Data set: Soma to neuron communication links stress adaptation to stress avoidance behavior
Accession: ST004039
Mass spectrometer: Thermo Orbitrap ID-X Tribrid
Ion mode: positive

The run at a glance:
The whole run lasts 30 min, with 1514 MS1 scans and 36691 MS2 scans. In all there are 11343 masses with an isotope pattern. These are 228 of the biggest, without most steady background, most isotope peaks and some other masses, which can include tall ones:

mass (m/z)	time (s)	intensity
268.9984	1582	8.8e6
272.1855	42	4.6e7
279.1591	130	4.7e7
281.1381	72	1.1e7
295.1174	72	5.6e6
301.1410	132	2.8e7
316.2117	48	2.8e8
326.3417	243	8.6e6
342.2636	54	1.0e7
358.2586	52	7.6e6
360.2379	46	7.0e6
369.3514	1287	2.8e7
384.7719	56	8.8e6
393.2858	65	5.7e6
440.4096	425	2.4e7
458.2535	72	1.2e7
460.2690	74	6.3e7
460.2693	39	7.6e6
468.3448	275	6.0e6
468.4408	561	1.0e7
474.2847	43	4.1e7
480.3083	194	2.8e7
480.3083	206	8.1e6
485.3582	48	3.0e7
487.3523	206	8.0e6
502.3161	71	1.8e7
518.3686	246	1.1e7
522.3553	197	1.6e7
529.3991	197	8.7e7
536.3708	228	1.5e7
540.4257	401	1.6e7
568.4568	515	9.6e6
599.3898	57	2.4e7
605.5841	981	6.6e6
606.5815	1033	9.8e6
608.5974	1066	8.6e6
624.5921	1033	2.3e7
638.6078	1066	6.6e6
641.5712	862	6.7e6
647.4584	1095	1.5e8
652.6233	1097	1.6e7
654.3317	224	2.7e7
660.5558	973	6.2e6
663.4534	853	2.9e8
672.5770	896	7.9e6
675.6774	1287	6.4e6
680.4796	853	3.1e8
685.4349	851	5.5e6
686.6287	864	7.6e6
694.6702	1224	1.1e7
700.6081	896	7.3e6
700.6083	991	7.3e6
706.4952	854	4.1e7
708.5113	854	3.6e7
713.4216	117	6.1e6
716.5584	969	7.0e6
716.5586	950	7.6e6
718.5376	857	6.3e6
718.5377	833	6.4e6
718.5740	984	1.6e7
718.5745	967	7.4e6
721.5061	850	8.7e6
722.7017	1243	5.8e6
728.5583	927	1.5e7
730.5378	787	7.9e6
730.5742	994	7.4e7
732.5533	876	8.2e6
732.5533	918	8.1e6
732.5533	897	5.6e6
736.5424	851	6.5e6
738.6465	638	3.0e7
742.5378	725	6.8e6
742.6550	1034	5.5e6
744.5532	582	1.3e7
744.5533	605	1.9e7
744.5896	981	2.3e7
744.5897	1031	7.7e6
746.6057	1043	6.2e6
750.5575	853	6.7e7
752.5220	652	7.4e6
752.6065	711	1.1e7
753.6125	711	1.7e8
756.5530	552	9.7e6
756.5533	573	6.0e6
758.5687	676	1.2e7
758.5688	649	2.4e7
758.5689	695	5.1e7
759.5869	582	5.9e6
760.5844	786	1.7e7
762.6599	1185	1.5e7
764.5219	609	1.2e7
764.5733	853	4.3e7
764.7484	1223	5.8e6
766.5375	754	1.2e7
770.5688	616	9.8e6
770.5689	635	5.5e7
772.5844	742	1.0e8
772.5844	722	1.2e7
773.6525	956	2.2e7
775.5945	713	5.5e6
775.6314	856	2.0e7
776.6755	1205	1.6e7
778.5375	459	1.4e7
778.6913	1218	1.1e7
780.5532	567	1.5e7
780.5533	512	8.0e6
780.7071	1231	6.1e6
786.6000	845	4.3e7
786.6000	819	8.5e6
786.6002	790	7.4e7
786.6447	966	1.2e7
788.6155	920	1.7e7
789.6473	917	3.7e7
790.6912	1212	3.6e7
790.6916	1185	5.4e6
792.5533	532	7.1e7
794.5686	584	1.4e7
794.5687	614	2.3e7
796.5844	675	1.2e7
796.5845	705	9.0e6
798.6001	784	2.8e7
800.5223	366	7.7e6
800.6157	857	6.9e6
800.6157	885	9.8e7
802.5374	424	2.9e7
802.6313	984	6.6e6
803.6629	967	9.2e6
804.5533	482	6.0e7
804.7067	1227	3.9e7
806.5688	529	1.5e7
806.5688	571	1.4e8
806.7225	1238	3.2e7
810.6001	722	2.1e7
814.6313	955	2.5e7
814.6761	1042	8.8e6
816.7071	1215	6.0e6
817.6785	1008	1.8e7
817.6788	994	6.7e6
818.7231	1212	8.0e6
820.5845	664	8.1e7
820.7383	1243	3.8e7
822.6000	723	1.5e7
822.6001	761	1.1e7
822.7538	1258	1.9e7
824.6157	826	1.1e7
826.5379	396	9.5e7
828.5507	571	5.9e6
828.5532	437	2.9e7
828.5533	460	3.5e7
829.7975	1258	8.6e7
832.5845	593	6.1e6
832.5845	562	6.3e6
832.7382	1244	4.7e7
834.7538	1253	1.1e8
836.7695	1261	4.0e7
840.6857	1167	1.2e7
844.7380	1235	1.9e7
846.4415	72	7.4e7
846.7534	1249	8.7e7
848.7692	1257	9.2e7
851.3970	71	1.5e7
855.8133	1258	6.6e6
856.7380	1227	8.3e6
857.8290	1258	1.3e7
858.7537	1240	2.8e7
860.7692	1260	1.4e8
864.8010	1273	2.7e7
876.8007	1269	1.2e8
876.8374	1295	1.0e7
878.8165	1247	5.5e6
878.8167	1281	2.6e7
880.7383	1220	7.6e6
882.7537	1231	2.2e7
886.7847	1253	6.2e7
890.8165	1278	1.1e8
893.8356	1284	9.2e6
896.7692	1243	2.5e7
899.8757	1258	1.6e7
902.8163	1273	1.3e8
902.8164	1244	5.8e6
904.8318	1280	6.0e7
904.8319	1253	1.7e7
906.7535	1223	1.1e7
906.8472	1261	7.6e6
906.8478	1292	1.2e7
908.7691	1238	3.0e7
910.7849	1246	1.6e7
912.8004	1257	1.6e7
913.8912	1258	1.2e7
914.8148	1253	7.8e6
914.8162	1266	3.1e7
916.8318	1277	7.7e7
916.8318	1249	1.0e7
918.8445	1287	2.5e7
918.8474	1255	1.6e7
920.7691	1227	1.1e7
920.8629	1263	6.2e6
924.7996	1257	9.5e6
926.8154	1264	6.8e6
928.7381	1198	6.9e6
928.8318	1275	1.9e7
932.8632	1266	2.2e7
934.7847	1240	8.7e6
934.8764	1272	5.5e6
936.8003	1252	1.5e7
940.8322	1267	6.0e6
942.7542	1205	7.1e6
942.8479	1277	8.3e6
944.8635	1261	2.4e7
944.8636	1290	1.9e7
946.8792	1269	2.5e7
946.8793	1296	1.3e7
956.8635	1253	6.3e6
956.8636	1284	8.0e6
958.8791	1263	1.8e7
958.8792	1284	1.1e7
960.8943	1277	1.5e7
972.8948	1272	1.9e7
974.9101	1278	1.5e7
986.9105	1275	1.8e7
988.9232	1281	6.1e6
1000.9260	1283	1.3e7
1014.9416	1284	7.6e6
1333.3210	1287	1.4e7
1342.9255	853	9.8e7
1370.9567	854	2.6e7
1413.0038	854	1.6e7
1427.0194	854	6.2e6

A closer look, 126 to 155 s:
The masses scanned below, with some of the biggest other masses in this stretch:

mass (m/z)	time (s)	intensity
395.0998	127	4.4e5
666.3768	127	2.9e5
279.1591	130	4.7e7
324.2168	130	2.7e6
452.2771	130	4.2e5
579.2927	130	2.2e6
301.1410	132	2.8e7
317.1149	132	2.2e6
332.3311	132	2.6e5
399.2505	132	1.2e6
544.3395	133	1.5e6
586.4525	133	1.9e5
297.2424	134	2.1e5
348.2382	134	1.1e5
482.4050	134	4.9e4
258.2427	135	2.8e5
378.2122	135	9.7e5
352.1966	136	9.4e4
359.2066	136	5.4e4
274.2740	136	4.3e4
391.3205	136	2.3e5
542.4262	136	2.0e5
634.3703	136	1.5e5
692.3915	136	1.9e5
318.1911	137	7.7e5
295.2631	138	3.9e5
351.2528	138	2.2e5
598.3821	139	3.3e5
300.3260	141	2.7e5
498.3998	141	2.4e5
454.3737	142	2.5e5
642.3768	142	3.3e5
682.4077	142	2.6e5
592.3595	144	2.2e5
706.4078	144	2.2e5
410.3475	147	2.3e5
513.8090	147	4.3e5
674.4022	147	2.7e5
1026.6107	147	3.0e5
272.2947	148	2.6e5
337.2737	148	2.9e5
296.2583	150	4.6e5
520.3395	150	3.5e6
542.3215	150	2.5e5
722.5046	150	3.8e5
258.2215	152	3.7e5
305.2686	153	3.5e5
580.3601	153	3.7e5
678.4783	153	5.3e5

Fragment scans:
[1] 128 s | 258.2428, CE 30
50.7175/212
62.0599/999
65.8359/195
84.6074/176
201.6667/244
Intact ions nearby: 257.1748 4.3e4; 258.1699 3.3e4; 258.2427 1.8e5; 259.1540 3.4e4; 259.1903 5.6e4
Composition C15H32NO2+; not identified further. A better scan would help confirm this. Estimated probability 0.95.
Annotated peaks:
  m/z 62.0599 C2H8NO+
Ranked candidates for C15H31NO2 [M+H]+:
  0.21 NAE 13:0, CCCCCCCCCCCCC(=O)NCCO
  0.79 none of these

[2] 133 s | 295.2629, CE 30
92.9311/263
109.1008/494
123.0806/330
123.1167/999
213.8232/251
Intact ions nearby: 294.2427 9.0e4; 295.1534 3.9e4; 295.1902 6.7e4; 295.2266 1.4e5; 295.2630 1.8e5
Composition C19H35O2+; not identified further. Estimated probability 0.96.
Annotated peaks:
  m/z 109.1008 C8H13+
  m/z 123.0806 C8H11O+
  m/z 123.1167 C9H15+
Ranked candidates for C19H34O2 [M+H]+:
  0.18 methyl (2E,4E,6S)-4,6-dimethylhexadeca-2,4-dienoate, CCCCCCCCCCC(C)C=C(C)C=CC(=O)OC
  0.05 CCCC(C)CC(C)CC(C)C1C(C)=C(C)C(=O)C1(C)O
  0.77 none of these

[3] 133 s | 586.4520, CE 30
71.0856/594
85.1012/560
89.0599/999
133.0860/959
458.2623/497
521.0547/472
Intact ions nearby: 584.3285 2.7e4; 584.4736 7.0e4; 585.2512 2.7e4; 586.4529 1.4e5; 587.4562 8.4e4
Likely formula C29H60O10 ([M+NH4]+, ion C29H64NO10+). Estimated probability 0.93. Likely class: Organooxygen compounds.
Annotated peaks:
  m/z 71.0856 C5H11+
  m/z 85.1012 C6H13+
  m/z 89.0599 C4H9O2+
  m/z 133.0860 C6H13O3+
Ranked candidates for C29H60O10 [M+NH4]+:
  0.50 CCCCCCCCCCCOCCOCCOCCOCCOCCOCCOCCOCCOCCO
  0.50 none of these

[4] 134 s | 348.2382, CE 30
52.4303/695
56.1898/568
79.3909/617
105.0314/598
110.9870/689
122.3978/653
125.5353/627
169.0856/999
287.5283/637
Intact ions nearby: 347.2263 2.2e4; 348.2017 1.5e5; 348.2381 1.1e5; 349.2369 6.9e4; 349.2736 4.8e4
Ion formula probably C17H34NO6+. A better scan would help confirm this. Much of the strong signal is not assigned to this ion. The spectrum may be mixed.

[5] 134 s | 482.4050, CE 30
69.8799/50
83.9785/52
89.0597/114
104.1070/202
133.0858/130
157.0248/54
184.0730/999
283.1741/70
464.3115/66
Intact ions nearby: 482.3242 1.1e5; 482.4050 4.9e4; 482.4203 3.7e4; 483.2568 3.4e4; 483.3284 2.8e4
By mass alone: 133.0858 C6H13O3+, 104.1070 C5H14NO+, 89.0597 C4H9O2+. Often a marker: 104.1070 (choline); isomers are possible. The spectrum may be mixed.

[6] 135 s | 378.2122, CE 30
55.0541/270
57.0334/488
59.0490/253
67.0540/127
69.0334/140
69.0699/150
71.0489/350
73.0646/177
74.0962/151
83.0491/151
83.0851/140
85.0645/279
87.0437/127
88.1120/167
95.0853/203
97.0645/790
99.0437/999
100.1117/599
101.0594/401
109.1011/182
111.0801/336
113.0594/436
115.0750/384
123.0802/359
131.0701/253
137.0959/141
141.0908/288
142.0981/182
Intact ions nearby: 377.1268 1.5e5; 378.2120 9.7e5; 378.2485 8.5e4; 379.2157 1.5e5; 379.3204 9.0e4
Composition C17H32NO8+; not identified further. Estimated probability 0.91.
Annotated peaks:
  m/z 55.0541 C4H7+
  m/z 57.0334 C3H5O+
  m/z 59.0490 C3H7O+
  m/z 67.0540 C5H7+
  m/z 69.0334 C4H5O+
  m/z 69.0699 C5H9+
  m/z 71.0489 C4H7O+
  m/z 73.0646 C4H9O+
  m/z 83.0491 C5H7O+
  m/z 83.0851 C6H11+
  m/z 85.0645 C5H9O+
  m/z 87.0437 C4H7O2+
  m/z 95.0853 C7H11+
  m/z 97.0645 C6H9O+
  m/z 99.0437 C5H7O2+
  m/z 101.0594 C5H9O2+
  m/z 109.1011 C8H13+
  m/z 111.0801 C7H11O+
  m/z 113.0594 C6H9O2+
  m/z 115.0750 C6H11O2+
  m/z 123.0802 C8H11O+
  m/z 131.0701 C6H11O3+
  m/z 137.0959 C9H13O+
  m/z 141.0908 C8H13O2+

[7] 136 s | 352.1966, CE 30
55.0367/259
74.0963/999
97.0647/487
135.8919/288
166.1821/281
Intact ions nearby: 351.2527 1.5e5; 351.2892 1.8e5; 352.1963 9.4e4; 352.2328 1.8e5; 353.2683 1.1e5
Composition C15H30NO8+; not identified further. This ion alone may not settle the call. Estimated probability 0.94.
Annotated peaks:
  m/z 74.0963 C4H12N+
  m/z 97.0647 C6H9O+

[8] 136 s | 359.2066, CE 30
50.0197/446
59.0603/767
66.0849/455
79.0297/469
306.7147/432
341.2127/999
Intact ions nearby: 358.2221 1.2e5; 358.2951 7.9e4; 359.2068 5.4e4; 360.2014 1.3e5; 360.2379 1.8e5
Ion formula probably C18H31O7+. This ion alone may not settle the call. Much of the strong signal is not assigned to this ion. The spectrum may be mixed.

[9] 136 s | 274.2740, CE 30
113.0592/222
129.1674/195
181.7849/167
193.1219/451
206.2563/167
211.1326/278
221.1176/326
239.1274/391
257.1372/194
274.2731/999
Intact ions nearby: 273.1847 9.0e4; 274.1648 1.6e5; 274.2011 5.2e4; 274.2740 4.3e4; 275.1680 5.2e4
Ion formula probably C16H36NO2+. Much of the strong signal is not assigned to this ion. The spectrum may be mixed.

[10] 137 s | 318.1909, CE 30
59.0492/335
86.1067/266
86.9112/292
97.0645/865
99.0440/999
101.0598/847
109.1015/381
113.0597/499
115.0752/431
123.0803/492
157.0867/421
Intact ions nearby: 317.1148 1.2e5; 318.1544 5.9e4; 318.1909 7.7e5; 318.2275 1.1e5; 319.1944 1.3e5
Composition C15H28NO6+; not identified further. Estimated probability 0.98.
Annotated peaks:
  m/z 59.0492 C3H7O+
  m/z 97.0645 C6H9O+
  m/z 99.0440 C5H7O2+
  m/z 101.0598 C5H9O2+
  m/z 109.1015 C8H13+
  m/z 113.0597 C6H9O2+
  m/z 115.0752 C6H11O2+
  m/z 123.0803 C8H11O+

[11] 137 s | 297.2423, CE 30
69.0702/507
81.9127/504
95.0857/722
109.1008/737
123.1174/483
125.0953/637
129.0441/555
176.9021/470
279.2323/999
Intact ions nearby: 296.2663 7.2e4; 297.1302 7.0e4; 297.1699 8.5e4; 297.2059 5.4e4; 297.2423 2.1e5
Composition C18H33O3+; not identified further. Estimated probability 0.99.
Annotated peaks:
  m/z 69.0702 C5H9+
  m/z 95.0857 C7H11+
  m/z 109.1008 C8H13+
  m/z 123.1174 C9H15+
  m/z 125.0953 C8H13O+
  m/z 279.2323 C18H31O2+

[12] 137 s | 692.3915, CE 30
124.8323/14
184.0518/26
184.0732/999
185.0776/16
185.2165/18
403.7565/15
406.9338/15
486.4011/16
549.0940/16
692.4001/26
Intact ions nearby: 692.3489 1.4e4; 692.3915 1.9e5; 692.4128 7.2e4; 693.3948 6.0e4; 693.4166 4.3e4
Ion C42H53F3NO4+; neutral C42H52F3NO4, RDBE 16; structure open.

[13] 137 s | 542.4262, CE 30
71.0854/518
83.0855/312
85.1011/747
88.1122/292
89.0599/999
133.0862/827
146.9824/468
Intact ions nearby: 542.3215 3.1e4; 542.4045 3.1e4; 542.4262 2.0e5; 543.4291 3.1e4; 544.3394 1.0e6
Composition C27H60NO9+; not identified further. Estimated probability 1.00. Likely class: Organooxygen compounds.
Annotated peaks:
  m/z 71.0854 C5H11+
  m/z 83.0855 C6H11+
  m/z 85.1011 C6H13+
  m/z 89.0599 C4H9O2+
  m/z 133.0862 C6H13O3+

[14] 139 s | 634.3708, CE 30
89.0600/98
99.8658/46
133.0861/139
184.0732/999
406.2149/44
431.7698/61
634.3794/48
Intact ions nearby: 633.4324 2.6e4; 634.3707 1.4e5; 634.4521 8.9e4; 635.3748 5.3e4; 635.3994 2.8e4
By mass alone: 133.0861 C6H13O3+, 89.0600 C4H9O2+.

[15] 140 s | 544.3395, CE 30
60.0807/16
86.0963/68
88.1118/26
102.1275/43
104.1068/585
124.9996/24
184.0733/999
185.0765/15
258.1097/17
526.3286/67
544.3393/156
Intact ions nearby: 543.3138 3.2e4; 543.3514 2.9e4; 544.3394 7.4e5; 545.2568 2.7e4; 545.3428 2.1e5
lysophosphatidylcholine; LPC 20:4; C28H50NO7P; [M+H]+. The chain is known only by its carbons and double bonds.
Annotated peaks:
  m/z 86.0963 C5H12N+
  m/z 102.1275 C6H16N+
  m/z 104.1068 C5H14NO+
  m/z 184.0733 C5H15NO4P+
  m/z 526.3286 C28H49NO6P+
  m/z 544.3393 precursor

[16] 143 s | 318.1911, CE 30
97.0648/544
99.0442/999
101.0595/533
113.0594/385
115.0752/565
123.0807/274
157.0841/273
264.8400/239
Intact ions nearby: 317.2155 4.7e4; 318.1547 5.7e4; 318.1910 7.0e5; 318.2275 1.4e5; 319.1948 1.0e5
Ion formula probably C15H28NO6+. Estimated probability 0.87.
Annotated peaks:
  m/z 97.0648 C6H9O+
  m/z 99.0442 C5H7O2+
  m/z 101.0595 C5H9O2+
  m/z 113.0594 C6H9O2+
  m/z 115.0752 C6H11O2+
  m/z 123.0807 C8H11O+

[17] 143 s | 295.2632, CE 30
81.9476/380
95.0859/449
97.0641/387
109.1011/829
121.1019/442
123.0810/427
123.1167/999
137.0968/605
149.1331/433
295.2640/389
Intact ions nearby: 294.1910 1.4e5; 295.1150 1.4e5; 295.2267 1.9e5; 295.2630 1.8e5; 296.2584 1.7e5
Composition C19H35O2+; not identified further. Estimated probability 0.92.
Annotated peaks:
  m/z 95.0859 C7H11+
  m/z 97.0641 C6H9O+
  m/z 109.1011 C8H13+
  m/z 121.1019 C9H13+
  m/z 123.0810 C8H11O+
  m/z 123.1167 C9H15+
  m/z 137.0968 C9H13O+
  m/z 149.1331 C11H17+
  m/z 295.2640 precursor

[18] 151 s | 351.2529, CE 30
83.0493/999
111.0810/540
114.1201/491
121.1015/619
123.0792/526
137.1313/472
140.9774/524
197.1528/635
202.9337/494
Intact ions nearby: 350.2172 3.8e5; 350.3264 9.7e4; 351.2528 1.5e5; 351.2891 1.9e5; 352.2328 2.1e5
Ion formula probably C21H35O4+. Estimated probability 0.64. The spectrum may be mixed.
Annotated peaks:
  m/z 83.0493 C5H7O+
  m/z 111.0810 C7H11O+
  m/z 121.1015 C9H13+
  m/z 123.0792 C8H11O+
  m/z 137.1313 C10H17+
  m/z 197.1528 C12H21O2+

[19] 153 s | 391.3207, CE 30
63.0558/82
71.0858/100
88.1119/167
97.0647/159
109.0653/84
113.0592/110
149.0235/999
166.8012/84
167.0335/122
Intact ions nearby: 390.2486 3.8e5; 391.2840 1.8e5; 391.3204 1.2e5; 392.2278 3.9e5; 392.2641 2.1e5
Likely formula C25H42O3 ([M+H]+, ion C25H43O3+). The spectrum may be mixed.

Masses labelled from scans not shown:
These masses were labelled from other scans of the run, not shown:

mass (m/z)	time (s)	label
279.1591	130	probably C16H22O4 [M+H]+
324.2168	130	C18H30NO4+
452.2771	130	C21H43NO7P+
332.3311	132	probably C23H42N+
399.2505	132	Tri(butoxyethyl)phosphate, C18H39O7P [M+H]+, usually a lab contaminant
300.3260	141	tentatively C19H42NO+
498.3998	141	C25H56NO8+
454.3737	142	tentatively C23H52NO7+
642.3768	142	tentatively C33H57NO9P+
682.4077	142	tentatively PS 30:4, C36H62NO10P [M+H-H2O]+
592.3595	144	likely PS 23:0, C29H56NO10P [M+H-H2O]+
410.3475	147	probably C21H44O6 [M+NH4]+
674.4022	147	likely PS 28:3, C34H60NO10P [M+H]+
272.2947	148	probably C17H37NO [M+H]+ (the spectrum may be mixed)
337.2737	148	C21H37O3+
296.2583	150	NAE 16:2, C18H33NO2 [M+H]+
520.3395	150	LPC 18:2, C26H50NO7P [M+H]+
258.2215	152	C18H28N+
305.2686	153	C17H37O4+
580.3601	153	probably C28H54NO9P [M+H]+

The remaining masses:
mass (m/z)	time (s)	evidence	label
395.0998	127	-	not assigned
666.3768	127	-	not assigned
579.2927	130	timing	probably [2M+Na]+ of the molecule that gives 279.1591 (C16H22O4)
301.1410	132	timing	probably [M+Na]+ of the molecule that gives 279.1591 (C16H22O4)
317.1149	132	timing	probably [M+K]+ of the molecule that gives 279.1591 (C16H22O4)
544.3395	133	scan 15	LPC 20:4, C28H50NO7P [M+H]+
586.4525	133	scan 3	probably C29H60O10 [M+NH4]+
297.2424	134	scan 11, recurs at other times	C18H33O3+ (perhaps background, or a peak's tail)
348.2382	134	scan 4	tentatively C17H34NO6+ (the spectrum may be mixed)
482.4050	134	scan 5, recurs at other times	not assigned (perhaps background, or a peak's tail)
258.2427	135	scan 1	probably C15H32NO2+
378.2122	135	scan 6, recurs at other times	C17H32NO8+ (perhaps background, or a peak's tail)
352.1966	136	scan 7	probably C15H30NO8+
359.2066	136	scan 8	tentatively C18H31O7+ (the spectrum may be mixed)
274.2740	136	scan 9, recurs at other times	tentatively C16H36NO2+ (the spectrum may be mixed) (perhaps background, or a peak's tail)
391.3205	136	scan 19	probably C25H42O3 [M+H]+ (the spectrum may be mixed)
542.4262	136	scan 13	C27H60NO9+
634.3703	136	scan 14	not assigned
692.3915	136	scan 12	C42H53F3NO4+
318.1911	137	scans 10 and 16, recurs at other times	C15H28NO6+ (perhaps background, or a peak's tail)
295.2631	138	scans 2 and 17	C19H35O2+
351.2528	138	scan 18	tentatively C21H35O4+ (the spectrum may be mixed)
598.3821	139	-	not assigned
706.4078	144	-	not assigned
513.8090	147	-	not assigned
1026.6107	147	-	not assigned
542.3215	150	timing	probably [M+Na]+ of the molecule that gives 520.3395 (LPC 18:2)
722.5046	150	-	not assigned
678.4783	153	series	likely a PEG-type polymer or detergent, one of a series with steps of C2H4O

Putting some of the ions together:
- At 130 s, 4 masses probably come from one molecule, C16H22O4: 279.1591 [M+H]+, 301.1410 [M+Na]+, 317.1149 [M+K]+ and 579.2927 [2M+Na]+.
- At 150 s, 2 masses probably come from one molecule, LPC 18:2 (C26H50NO7P): 520.3395 [M+H]+ and 542.3215 [M+Na]+.